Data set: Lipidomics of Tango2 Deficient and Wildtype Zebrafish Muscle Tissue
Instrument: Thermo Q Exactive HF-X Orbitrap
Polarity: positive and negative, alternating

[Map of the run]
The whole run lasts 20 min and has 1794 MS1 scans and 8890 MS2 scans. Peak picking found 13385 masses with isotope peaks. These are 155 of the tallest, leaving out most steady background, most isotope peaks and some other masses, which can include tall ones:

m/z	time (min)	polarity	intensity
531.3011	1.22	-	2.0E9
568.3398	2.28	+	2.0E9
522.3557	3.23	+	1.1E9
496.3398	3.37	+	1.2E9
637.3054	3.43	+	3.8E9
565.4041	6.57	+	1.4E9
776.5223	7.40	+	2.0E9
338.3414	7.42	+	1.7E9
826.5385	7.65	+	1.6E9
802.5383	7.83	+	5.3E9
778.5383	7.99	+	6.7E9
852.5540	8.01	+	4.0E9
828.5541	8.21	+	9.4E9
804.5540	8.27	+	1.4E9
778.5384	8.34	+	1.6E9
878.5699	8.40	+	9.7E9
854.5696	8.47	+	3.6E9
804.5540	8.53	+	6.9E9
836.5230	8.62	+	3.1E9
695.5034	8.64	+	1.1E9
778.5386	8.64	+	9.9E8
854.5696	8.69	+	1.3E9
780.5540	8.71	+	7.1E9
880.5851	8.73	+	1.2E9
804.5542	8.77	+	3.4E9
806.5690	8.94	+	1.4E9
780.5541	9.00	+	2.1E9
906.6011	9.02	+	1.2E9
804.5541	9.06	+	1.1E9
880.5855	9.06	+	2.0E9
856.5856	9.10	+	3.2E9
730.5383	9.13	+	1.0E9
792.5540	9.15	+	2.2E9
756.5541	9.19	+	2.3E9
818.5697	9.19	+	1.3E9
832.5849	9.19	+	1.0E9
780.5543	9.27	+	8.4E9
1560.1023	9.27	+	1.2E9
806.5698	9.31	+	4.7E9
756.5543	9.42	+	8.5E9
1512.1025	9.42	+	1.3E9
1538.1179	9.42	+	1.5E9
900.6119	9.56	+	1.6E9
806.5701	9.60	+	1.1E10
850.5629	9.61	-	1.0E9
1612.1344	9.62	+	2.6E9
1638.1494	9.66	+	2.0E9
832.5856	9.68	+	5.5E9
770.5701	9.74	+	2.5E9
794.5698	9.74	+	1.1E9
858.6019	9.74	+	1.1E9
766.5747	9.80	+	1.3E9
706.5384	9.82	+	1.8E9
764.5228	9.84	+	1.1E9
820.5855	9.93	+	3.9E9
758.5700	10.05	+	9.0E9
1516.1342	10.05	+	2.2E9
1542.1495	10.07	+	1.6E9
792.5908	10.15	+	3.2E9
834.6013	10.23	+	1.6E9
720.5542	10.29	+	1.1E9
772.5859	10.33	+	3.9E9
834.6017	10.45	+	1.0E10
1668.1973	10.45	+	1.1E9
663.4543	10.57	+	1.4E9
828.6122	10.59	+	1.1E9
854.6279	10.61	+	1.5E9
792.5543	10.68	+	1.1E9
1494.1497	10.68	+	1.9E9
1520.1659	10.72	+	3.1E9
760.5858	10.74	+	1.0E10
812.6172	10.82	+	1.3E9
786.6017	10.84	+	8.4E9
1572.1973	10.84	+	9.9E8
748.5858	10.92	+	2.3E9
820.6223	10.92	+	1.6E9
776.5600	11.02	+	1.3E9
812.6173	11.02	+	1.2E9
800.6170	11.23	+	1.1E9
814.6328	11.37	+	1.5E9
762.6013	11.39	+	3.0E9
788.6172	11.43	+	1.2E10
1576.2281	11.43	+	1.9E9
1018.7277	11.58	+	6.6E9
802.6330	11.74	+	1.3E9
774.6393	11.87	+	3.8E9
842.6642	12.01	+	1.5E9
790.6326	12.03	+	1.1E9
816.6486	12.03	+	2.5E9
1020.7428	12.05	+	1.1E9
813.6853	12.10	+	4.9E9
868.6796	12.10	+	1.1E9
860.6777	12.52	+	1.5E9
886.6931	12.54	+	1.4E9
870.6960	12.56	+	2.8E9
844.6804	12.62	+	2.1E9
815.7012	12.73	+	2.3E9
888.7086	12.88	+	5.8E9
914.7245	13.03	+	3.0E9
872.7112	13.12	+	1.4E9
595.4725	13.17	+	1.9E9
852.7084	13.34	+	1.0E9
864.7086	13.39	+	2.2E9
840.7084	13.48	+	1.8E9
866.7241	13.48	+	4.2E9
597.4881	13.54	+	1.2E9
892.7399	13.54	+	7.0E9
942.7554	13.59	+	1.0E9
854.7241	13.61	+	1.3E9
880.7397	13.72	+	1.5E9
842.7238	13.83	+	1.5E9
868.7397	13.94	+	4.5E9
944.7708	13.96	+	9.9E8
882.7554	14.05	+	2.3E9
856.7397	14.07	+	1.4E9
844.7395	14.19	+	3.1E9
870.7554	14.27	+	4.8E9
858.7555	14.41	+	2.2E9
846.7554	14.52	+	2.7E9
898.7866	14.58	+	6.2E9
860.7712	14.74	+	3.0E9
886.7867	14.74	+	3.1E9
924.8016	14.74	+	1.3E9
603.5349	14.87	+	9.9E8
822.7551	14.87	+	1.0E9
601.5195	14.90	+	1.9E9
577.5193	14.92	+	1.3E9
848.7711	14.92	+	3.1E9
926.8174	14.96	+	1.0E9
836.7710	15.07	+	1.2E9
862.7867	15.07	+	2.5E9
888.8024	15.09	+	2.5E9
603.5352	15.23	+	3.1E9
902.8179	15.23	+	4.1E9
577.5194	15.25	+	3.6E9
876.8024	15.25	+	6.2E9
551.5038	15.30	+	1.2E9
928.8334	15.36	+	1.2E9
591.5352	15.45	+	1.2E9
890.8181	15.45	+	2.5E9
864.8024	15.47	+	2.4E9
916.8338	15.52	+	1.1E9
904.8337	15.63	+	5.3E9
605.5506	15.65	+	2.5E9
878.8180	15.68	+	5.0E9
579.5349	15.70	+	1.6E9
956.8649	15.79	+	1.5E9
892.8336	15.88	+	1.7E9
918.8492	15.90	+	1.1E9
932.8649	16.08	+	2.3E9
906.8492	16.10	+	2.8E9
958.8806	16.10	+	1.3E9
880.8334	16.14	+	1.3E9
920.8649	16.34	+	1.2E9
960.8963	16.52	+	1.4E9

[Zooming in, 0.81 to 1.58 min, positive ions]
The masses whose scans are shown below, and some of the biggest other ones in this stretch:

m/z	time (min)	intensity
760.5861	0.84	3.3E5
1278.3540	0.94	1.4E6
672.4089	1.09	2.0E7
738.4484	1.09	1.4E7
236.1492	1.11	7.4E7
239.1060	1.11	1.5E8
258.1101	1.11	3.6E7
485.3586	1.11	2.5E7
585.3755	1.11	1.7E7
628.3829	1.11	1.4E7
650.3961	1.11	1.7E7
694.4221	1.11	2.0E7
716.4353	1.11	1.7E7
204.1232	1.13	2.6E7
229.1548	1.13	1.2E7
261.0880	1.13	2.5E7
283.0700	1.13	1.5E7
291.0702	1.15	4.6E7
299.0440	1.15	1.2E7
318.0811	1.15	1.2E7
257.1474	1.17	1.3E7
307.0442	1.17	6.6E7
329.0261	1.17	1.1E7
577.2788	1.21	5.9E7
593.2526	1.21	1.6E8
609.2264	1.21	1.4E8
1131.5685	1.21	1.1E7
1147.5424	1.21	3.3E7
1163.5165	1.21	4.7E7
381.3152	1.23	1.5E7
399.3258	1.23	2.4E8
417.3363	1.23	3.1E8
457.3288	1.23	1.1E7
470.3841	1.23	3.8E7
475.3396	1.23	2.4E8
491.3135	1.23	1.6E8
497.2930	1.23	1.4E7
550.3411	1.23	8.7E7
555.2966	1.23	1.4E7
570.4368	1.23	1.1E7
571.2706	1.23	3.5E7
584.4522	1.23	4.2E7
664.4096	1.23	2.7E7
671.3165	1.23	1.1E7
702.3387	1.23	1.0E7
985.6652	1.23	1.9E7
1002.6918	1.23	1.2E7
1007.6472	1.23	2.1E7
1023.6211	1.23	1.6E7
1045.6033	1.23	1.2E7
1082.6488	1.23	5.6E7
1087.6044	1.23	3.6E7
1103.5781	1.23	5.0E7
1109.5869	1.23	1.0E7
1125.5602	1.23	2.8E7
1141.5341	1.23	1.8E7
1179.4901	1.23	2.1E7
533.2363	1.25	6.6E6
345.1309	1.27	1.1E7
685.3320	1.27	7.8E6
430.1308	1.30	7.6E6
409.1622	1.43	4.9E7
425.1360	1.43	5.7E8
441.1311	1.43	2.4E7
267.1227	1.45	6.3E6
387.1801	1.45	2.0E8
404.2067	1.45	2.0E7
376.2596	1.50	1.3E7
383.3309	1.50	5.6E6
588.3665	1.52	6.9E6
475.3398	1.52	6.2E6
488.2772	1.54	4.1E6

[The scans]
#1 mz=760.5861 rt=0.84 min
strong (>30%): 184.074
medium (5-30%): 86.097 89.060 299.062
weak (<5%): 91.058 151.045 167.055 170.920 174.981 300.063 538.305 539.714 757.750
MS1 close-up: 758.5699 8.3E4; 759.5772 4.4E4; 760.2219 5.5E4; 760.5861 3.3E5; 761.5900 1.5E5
Fragments are those of a phosphatidylcholine. Mass fits PC 34:1, C42H82NO8P, as [M+H]+.
Peak formulas, by exact mass:
  86.097 C5H12N+
  184.074 C5H15NO4P+

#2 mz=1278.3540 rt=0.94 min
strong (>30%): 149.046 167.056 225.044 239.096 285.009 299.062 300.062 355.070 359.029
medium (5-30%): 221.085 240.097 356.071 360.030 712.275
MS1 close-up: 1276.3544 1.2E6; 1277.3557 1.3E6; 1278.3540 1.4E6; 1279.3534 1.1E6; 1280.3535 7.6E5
Likely siloxane background ion.

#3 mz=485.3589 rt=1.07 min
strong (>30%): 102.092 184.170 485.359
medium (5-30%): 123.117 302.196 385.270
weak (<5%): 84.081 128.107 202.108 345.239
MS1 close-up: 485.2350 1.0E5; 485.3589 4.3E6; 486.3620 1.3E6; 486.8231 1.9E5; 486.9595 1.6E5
Ion C26H49N2O6+, likely [M+H]+ of C26H48N2O6; structure open. Likely class: Piperidines.
Peak formulas, by exact mass:
  102.092 C5H12NO+
  123.117 C9H15+
  128.107 C7H14NO+
  184.170 C11H22NO+
  202.108 C9H16NO4+
  302.196 C15H28NO5+
  385.270 C20H37N2O5+
  485.359 C26H49N2O6+ precursor
Candidates for C26H48N2O6 [M+H]+, with the chance of each:
  49% CC1(C)CC(OC(=O)CCC(=O)OC2CC(C)(C)N(CCO)C(C)(C)C2)CC(C)(C)N1CCO
  5% CCON1C(C)(C)CC(OC(=O)CCC(=O)OC2CC(C)(C)N(OCC)C(C)(C)C2)CC1(C)C
  46% other

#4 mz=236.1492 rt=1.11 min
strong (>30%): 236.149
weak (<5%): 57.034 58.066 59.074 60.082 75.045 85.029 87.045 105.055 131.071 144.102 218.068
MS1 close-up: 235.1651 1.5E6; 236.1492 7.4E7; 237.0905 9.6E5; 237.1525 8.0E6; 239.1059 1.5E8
Ion formula C10H22NO5+; adduct and structure open. Likely class: Carboxylic acids and derivatives.
Peak formulas, by exact mass:
  57.034 C3H5O+
  58.066 C3H8N+
  60.082 C3H10N+
  75.045 C3H7O2+
  85.029 C4H5O2+
  87.045 C4H7O2+
  105.055 C4H9O3+
  131.071 C6H11O3+
  144.102 C7H14NO2+ (C3H8O3 lost)
  236.149 C10H22NO5+ precursor

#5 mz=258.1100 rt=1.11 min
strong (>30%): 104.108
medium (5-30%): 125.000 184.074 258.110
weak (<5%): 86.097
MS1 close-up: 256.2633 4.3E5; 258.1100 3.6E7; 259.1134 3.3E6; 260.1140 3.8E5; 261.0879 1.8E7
[M+H]+ of Glycero-3-phosphocholine (C8H20NO6P); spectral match. C[N+](C)(C)CCOP(=O)([O-])OCC(O)CO.
Peak formulas, by exact mass:
  86.097 C5H12N+
  104.108 C5H14NO+
  125.000 C2H6O4P+
  184.074 C5H15NO4P+ (C3H6O2 lost)
  258.110 C8H21NO6P+ precursor

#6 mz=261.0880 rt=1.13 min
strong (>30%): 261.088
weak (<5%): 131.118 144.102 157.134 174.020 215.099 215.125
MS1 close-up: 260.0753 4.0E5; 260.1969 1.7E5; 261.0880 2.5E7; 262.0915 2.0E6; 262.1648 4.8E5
4-(2-Hydroxyethyl)-1-piperazineethanesulfonic acid, O=S(=O)(O)CCN1CCN(CCO)CC1; C8H18N2O4S, [M+Na]+. No standard was run.
Peak formulas, by exact mass:
  131.118 C6H15N2O+
  144.102 C7H14NO2+
  157.134 C8H17N2O+
  174.020 C4H9NNaO3S+ (C4H9NO lost)
  261.088 C8H18N2NaO4S+ precursor
Candidates for C8H18N2O4S [M+Na]+, with the chance of each:
  91% 4-(2-Hydroxyethyl)-1-piperazineethanesulfonic acid, O=S(=O)(O)CCN1CCN(CCO)CC1
  9% other

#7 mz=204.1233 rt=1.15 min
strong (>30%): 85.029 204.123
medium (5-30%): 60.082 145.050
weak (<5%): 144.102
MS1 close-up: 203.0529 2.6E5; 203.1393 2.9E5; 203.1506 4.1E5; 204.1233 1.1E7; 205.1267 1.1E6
Ion formula C9H18NO4+; adduct and structure open.
Peak formulas, by exact mass:
  60.082 C3H10N+
  85.029 C4H5O2+
  144.102 C7H14NO2+ (C2H4O2 lost)
  145.050 C6H9O4+ (C3H9N lost)
  204.123 C9H18NO4+ precursor

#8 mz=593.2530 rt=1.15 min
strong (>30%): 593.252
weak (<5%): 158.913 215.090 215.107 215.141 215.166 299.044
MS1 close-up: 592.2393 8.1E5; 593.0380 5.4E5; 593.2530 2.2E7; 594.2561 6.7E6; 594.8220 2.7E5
Ion formula probably C27H47KNaO8S+. Another ion of the same compound would help confirm this.

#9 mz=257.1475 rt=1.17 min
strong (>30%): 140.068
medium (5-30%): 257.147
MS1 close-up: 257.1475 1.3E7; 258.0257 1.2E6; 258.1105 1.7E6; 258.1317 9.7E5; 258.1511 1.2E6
Ion formula C10H22N2NaO4+; adduct and structure open. Likely class: Carboxylic acids and derivatives.
Peak formulas, by exact mass:
  140.068 C5H11NNaO2+
  257.147 C10H22N2NaO4+ precursor

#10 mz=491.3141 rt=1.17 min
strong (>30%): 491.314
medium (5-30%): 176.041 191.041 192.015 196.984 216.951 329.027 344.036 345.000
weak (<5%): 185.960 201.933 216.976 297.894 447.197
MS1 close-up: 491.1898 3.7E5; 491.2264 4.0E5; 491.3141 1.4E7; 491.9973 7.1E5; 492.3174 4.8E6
Ion formula C27H48KO5+; adduct and structure open. Another ion of the same compound would help confirm this.

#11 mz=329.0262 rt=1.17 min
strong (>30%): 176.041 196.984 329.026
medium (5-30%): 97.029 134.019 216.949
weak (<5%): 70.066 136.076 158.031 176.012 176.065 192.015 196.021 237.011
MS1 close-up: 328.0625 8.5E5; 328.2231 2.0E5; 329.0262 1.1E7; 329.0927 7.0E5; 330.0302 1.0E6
Ion formula C10H11KN4NaO5+; adduct and structure open. Another ion of the same compound would help confirm this.
Peak formulas, by exact mass:
  97.029 C5H5O2+
  192.015 C4H8KN3NaO2+
  196.984 C5H3KN4NaO+
  329.026 C10H11KN4NaO5+ precursor

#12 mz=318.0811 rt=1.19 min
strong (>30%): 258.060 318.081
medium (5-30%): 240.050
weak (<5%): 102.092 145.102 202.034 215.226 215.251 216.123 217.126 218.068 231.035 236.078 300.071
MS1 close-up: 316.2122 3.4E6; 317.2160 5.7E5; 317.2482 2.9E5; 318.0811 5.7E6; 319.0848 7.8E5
Ion C11H13N5NaO5+, likely [M+Na]+ of C11H13N5O5; structure open. Likely class: Pteridines and derivatives.
Peak formulas, by exact mass:
  218.068 C9H8N5O2+
  240.050 C9H7N5NaO2+ (C2H6O3 lost)
  258.060 C9H9N5NaO3+ (C2H4O2 lost)
  300.071 C11H11N5NaO4+ (H2O lost)
  318.081 C11H13N5NaO5+ precursor
Candidates for C11H13N5O5 [M+Na]+, with the chance of each:
  28% CC(=O)OC(C)C(O)c1nc2c(=O)[nH]c(N)nc2[nH]c1=O
  5% CC(=O)OC(C)C(O)c1nc2nc(N)[nH]c(=O)c2[nH]c1=O (in silico)
  3% CC(=O)OC(c1nc2c(=O)[nH]c(N)nc2[nH]c1=O)C(C)O
  64% other

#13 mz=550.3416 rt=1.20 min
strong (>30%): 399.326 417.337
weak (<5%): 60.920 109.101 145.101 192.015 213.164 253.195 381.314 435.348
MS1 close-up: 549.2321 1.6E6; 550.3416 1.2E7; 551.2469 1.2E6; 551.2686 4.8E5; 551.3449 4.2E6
Ion formula C27H52NO8S+; adduct and structure open.

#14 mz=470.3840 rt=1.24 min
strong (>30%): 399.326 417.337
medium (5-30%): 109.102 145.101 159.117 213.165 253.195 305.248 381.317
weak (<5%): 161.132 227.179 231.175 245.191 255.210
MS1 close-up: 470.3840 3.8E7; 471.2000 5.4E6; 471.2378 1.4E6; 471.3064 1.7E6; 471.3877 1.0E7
Appears at about the same time as scan 10, and together they fit one molecule, C27H48O5, as [M+K]+ there and [M+NH4]+ here. [M+NH4]+ of C27H48O5: Latimerol, CC(CCCC(CO)CO)C1CCC2C3C(O)CC4CC(O)CCC4(C)C3CC(O)C12C, or an isomer much like it. Likely class: Steroids and steroid derivatives.
Peak formulas, by exact mass:
  109.102 C8H13+
  145.101 C11H13+
  159.117 C12H15+
  161.132 C12H17+
  213.165 C16H21+
  245.191 C17H25O+
  381.317 C27H41O+
  399.326 C27H43O2+
  417.337 C27H45O3+ (2 H2O + NH3 lost)
Candidates for C27H48O5 [M+NH4]+, with the chance of each:
  14% Latimerol, CC(CCCC(CO)CO)C1CCC2C3C(O)CC4CC(O)CCC4(C)C3CC(O)C12C
  86% other

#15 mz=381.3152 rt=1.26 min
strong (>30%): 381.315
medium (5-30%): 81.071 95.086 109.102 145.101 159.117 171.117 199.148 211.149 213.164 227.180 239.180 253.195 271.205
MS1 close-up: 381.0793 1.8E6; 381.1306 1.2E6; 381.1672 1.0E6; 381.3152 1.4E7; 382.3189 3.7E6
Ion formula C27H41O+; adduct and structure open. May be an in-source fragment.
Peak formulas, by exact mass:
  81.071 C6H9+
  95.086 C7H11+
  109.102 C8H13+
  145.101 C11H13+
  159.117 C12H15+
  171.117 C13H15+
  199.148 C15H19+
  211.149 C16H19+
  213.164 C16H21+
  227.180 C17H23+
  239.180 C18H23+
  253.195 C19H25+
  381.315 C27H41O+ precursor

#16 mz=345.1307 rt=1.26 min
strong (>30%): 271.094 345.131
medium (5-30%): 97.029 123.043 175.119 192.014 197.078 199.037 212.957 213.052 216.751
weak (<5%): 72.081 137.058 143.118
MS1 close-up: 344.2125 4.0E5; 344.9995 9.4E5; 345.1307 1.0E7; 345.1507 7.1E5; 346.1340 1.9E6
Fragments with one fitting formula: 97.029 C5H5O2+, 72.081 C4H10N+. No confident formula. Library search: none.

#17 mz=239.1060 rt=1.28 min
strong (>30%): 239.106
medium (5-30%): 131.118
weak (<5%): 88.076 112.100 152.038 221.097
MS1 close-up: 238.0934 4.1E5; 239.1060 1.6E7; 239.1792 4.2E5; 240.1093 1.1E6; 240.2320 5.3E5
Comes out with scan 6, and the two masses fit one molecule, C8H18N2O4S, as [M+Na]+ there and [M+H]+ here. Likely 4-(2-Hydroxyethyl)-1-piperazineethanesulfonic acid, O=S(=O)(O)CCN1CCN(CCO)CC1 (C8H18N2O4S, [M+H]+).
Peak formulas, by exact mass:
  88.076 C4H10NO+
  131.118 C6H15N2O+
  152.038 C4H10NO3S+ (C4H9NO lost)
  221.097 C8H17N2O3S+ (H2O lost)
  239.106 C8H19N2O4S+ precursor
Candidates for C8H18N2O4S [M+H]+, with the chance of each:
  84% 4-(2-Hydroxyethyl)-1-piperazineethanesulfonic acid, O=S(=O)(O)CCN1CCN(CCO)CC1
  3% 1-[4-(2-hydroxyethyl)piperazin-1-yl]ethanesulfonic acid, CC(N1CCN(CCO)CC1)S(=O)(=O)O
  13% other

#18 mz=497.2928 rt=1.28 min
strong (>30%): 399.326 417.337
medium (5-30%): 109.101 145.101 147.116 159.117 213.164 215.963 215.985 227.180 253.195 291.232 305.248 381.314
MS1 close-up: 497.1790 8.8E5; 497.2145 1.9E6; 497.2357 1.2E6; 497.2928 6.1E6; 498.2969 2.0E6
Putatively CARP toxin (C27H48O8S, [M+H-2H2O]+): CC(CCCC(CO)COS(=O)(=O)O)C1CCC2C3C(O)CC4CC(O)CCC4(C)C3CC(O)C12C.
Peak formulas, by exact mass:
  109.101 C8H13+
  145.101 C11H13+
  159.117 C12H15+
  227.180 C17H23+
  253.195 C19H25+
  291.232 C19H31O2+
  305.248 C20H33O2+
  399.326 C27H43O2+ (H2O4S lost)
  417.337 C27H45O3+ (SO3 lost)

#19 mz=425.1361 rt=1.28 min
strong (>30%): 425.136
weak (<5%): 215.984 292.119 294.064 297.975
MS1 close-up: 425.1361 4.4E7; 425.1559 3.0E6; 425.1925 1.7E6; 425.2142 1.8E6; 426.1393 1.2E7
Ion formula C22H26KO6+; adduct and structure open. Another ion of the same compound would help confirm this.

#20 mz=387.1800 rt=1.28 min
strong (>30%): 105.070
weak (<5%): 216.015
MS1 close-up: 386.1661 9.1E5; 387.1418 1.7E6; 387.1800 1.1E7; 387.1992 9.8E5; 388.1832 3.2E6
Appears at about the same time as scan 19, and together they fit one molecule, C22H26O6, as [M+K]+ there and [M+H]+ here. [M+H]+ of C22H26O6; a weak lead is Cc1ccc(C2OC3COC(c4ccc(C)cc4)OC3C(C(O)CO)O2)cc1 or something close to it.
Peak formulas, by exact mass:
  105.070 C8H9+
Candidates for C22H26O6 [M+H]+, with the chance of each:
  39% Cc1ccc(C2OC3COC(c4ccc(C)cc4)OC3C(C(O)CO)O2)cc1
  3% Cc1ccccc1C1OC2COC(c3ccccc3C)OC2C(C(O)CO)O1
  58% other

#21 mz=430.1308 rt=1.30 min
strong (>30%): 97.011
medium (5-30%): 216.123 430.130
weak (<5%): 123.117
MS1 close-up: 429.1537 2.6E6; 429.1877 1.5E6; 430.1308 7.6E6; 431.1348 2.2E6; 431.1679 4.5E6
No confident formula. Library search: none.

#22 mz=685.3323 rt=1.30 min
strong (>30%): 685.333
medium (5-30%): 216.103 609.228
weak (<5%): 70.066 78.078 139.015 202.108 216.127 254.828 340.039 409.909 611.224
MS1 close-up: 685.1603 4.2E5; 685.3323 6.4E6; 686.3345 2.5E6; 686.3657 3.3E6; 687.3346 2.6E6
Fragments with one fitting formula: 139.015 C5H3N2O3+, 70.066 C4H8N+. Often a marker: 70.066 (proline immonium); isomers are possible. No confident formula. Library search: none.

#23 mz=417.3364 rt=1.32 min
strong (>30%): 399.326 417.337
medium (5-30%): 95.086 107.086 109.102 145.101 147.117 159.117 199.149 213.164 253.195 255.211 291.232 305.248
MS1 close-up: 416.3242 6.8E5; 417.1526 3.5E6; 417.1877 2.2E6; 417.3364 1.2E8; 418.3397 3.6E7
Elutes with scan 14, and the two masses fit one molecule, C27H48O5, as [M+NH4]+ there and [M+H-2H2O]+ here. That would make the ion C27H45O3+.
Peak formulas, by exact mass:
  95.086 C7H11+
  107.086 C8H11+
  109.102 C8H13+
  145.101 C11H13+
  147.117 C11H15+
  159.117 C12H15+
  199.149 C15H19+
  213.164 C16H21+
  291.232 C19H31O2+
  305.248 C20H33O2+
  399.326 C27H43O2+ (H2O lost)
  417.337 C27H45O3+ precursor

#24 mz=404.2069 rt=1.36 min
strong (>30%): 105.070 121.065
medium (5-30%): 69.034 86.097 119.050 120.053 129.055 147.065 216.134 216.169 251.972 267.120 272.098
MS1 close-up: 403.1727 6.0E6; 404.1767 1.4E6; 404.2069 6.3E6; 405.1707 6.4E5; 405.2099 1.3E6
Comes out with scan 19, and the two masses fit one molecule, C22H26O6, as [M+K]+ there and [M+NH4]+ here. So this ion is probably C22H30NO6+.
Peak formulas, by exact mass:
  69.034 C4H5O+
  105.070 C8H9+
  119.050 C8H7O+
  121.065 C8H9O+
  129.055 C6H9O3+
  147.065 C6H11O4+
Candidates for C22H26O6 [M+NH4]+, with the chance of each:
  47% Cc1ccc(C2OC3COC(c4ccc(C)cc4)OC3C(C(O)CO)O2)cc1
  9% Cc1ccc(C2OCC(C(O)C(O)C3COC(c4ccc(C)cc4)O3)O2)cc1
  4% Cc1ccccc1C1OC2COC(c3ccccc3C)OC2C(C(O)CO)O1
  3% Cc1ccc(C2OCC(C3OC(c4ccc(C)cc4)OC3C(O)CO)O2)cc1
  37% other

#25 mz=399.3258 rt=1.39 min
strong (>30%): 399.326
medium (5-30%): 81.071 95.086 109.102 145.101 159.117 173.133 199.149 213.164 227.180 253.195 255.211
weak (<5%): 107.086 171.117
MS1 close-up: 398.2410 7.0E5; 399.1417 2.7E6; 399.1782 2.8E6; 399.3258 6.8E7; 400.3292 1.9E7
Ion formula C27H43O2+; adduct and structure open.
Peak formulas, by exact mass:
  81.071 C6H9+
  95.086 C7H11+
  107.086 C8H11+
  109.102 C8H13+
  145.101 C11H13+
  159.117 C12H15+
  171.117 C13H15+
  173.133 C13H17+
  199.149 C15H19+
  213.164 C16H21+
  227.180 C17H23+
  253.195 C19H25+
  255.211 C19H27+
  399.326 C27H43O2+ precursor

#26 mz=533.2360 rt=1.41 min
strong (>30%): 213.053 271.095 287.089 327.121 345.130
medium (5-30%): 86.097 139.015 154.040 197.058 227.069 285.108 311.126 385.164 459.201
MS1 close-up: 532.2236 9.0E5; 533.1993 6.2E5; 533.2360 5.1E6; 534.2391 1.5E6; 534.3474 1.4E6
Fragments with one fitting formula: 86.097 C5H12N+. No confident formula. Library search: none.

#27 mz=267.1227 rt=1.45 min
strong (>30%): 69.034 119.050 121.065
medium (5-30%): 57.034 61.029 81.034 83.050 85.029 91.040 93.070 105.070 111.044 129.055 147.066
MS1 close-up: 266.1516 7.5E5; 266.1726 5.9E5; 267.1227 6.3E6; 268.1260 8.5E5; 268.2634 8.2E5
Ion formula C14H19O5+; adduct and structure open.
Peak formulas, by exact mass:
  57.034 C3H5O+
  61.029 C2H5O2+
  69.034 C4H5O+
  81.034 C5H5O+
  83.050 C5H7O+
  85.029 C4H5O2+
  91.040 C3H7O3+
  93.070 C7H9+
  105.070 C8H9+
  111.044 C6H7O2+
  119.050 C8H7O+
  121.065 C8H9O+
  129.055 C6H9O3+
  147.066 C6H11O4+

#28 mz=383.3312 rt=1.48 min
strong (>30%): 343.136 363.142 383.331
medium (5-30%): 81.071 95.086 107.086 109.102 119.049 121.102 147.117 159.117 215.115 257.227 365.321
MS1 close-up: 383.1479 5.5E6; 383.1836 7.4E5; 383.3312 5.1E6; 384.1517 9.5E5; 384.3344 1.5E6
Ion formula probably C27H43O+. The spectrum may be mixed.

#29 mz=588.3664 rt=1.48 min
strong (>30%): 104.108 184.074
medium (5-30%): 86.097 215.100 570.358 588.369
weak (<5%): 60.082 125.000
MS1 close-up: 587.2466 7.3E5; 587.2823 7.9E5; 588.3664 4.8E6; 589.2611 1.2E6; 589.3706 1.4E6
[M+H]+ of PC 22:3, C30H54NO8P.
Peak formulas, by exact mass:
  86.097 C5H12N+
  104.108 C5H14NO+
  184.074 C5H15NO4P+
  570.358 C30H53NO7P+ (H2O lost)
  588.369 C30H55NO8P+ precursor

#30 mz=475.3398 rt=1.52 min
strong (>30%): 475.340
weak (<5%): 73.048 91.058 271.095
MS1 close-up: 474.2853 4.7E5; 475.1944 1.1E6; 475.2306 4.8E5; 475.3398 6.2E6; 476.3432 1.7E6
Ion formula probably C27H48NaO5+. Another ion of the same compound would help confirm this.

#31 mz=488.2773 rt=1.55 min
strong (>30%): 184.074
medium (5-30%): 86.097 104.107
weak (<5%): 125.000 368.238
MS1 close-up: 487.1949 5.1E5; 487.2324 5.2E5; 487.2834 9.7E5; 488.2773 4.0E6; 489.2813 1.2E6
[M+H]+ of LPC 16:4, C24H42NO7P (rule-based lipid annotation).
Peak formulas, by exact mass:
  86.097 C5H12N+
  104.107 C5H14NO+
  184.074 C5H15NO4P+

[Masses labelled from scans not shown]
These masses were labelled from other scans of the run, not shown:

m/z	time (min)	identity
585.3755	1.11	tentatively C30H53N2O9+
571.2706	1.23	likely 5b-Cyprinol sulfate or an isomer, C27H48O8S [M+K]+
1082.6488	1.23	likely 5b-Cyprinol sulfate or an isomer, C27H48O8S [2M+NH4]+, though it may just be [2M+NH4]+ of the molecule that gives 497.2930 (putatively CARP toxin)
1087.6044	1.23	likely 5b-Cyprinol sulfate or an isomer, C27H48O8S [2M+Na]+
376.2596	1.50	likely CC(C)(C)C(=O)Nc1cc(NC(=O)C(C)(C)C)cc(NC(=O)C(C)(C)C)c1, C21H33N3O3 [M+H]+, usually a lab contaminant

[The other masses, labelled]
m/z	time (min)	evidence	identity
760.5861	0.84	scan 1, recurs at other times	PC 34:1, C42H82NO8P [M+H]+ (perhaps background, or a peak's tail)
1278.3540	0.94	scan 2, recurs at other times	probably a siloxane background ion (perhaps background, or a peak's tail)
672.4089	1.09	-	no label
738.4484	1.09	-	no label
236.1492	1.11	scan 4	C10H22NO5+
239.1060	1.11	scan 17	likely 4-(2-Hydroxyethyl)-1-piperazineethanesulfonic acid, C8H18N2O4S [M+H]+, usually a lab contaminant
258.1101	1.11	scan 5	putatively Glycero-3-phosphocholine, C8H20NO6P [M+H]+
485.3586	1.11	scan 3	probably C26H48N2O6 [M+H]+
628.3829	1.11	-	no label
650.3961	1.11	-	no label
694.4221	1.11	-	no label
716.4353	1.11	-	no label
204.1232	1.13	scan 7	C9H18NO4+
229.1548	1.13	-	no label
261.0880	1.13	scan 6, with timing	probably [M+Na]+ of the molecule that gives 239.1060 (C8H18N2O4S), usually a lab contaminant
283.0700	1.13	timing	probably [M+2Na-H]+ of the molecule that gives 239.1060 (C8H18N2O4S), usually a lab contaminant
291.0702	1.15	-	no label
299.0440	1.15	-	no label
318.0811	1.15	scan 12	probably C11H13N5O5 [M+Na]+
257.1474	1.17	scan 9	C10H22N2NaO4+
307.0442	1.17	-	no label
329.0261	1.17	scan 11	probably C10H11KN4NaO5+
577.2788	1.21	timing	probably [M+2Na-H]+ of the molecule that gives 571.2706 (likely 5b-Cyprinol sulfate or an isomer)
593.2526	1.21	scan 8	tentatively C27H47KNaO8S+
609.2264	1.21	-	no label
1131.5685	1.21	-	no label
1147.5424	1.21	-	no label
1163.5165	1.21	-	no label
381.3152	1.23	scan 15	C27H41O+
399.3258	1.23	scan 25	C27H43O2+
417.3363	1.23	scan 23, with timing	probably [M+H-2H2O]+ of the molecule that gives 470.3841 (Latimerol or an isomer)
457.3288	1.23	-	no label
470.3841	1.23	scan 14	Latimerol or an isomer, C27H48O5 [M+NH4]+
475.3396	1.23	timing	probably [M+Na]+ of the molecule that gives 470.3841 (Latimerol or an isomer)
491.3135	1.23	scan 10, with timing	probably [M+K]+ of the molecule that gives 470.3841 (Latimerol or an isomer)
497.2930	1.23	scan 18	putatively CARP toxin, C27H48O8S [M+H-2H2O]+
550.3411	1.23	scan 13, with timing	probably [M+NH4]+ of the molecule that gives 571.2706 (likely 5b-Cyprinol sulfate or an isomer)
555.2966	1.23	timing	probably [M+Na]+ of the molecule that gives 571.2706 (likely 5b-Cyprinol sulfate or an isomer)
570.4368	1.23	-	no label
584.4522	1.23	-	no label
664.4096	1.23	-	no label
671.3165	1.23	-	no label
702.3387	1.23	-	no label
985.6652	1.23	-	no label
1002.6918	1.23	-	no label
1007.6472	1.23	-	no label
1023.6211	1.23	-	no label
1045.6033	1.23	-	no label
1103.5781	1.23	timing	probably [2M+K]+ of the molecule that gives 1087.6044 (likely 5b-Cyprinol sulfate or an isomer)
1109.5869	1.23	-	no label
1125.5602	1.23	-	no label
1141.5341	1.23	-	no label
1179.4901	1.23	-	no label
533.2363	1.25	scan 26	no label
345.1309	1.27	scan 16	no label
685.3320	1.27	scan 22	no label
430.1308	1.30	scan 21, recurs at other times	no label (perhaps background, or a peak's tail)
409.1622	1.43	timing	probably [M+Na]+ of the molecule that gives 387.1801 (C22H26O6)
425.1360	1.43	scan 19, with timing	probably [M+K]+ of the molecule that gives 387.1801 (C22H26O6)
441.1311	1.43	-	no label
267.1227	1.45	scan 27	C14H19O5+
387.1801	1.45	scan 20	tentatively Cc1ccc(C2OC3COC(c4ccc(C)cc4)OC3C(C(O)CO)O2)cc1 or an isomer, C22H26O6 [M+H]+
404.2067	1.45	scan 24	probably C22H26O6 [M+NH4]+
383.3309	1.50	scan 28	tentatively C27H43O+ (the spectrum may be mixed)
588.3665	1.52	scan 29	PC 22:3, C30H54NO8P [M+H]+
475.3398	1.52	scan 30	tentatively C27H48NaO5+
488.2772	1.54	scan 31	LPC 16:4, C24H42NO7P [M+H]+

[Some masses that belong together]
- At 1.11 min, 3 masses probably come from one molecule, likely 4-(2-Hydroxyethyl)-1-piperazineethanesulfonic acid (C8H18N2O4S), usually a lab contaminant: 239.1060 [M+H]+, 261.0880 [M+Na]+ and 283.0700 [M+2Na-H]+.
- At 1.23 min, 4 masses probably come from one molecule, Latimerol or an isomer (C27H48O5): 470.3841 [M+NH4]+, 475.3396 [M+Na]+, 491.3135 [M+K]+ and 417.3363 [M+H-2H2O]+.
- At 1.23 min, 4 masses probably come from one molecule, likely 5b-Cyprinol sulfate or an isomer (C27H48O8S): 571.2706 [M+K]+, 555.2966 [M+Na]+, 550.3411 [M+NH4]+ and 577.2788 [M+2Na-H]+.
- At 1.23 min, 2 masses probably come from one molecule, likely 5b-Cyprinol sulfate or an isomer (C27H48O8S): 1087.6044 [2M+Na]+ and 1103.5781 [2M+K]+.
- At 1.45 min, 3 masses probably come from one molecule, tentatively Cc1ccc(C2OC3COC(c4ccc(C)cc4)OC3C(C(O)CO)O2)cc1 or an isomer (C22H26O6): 387.1801 [M+H]+, 409.1622 [M+Na]+ and 425.1360 [M+K]+.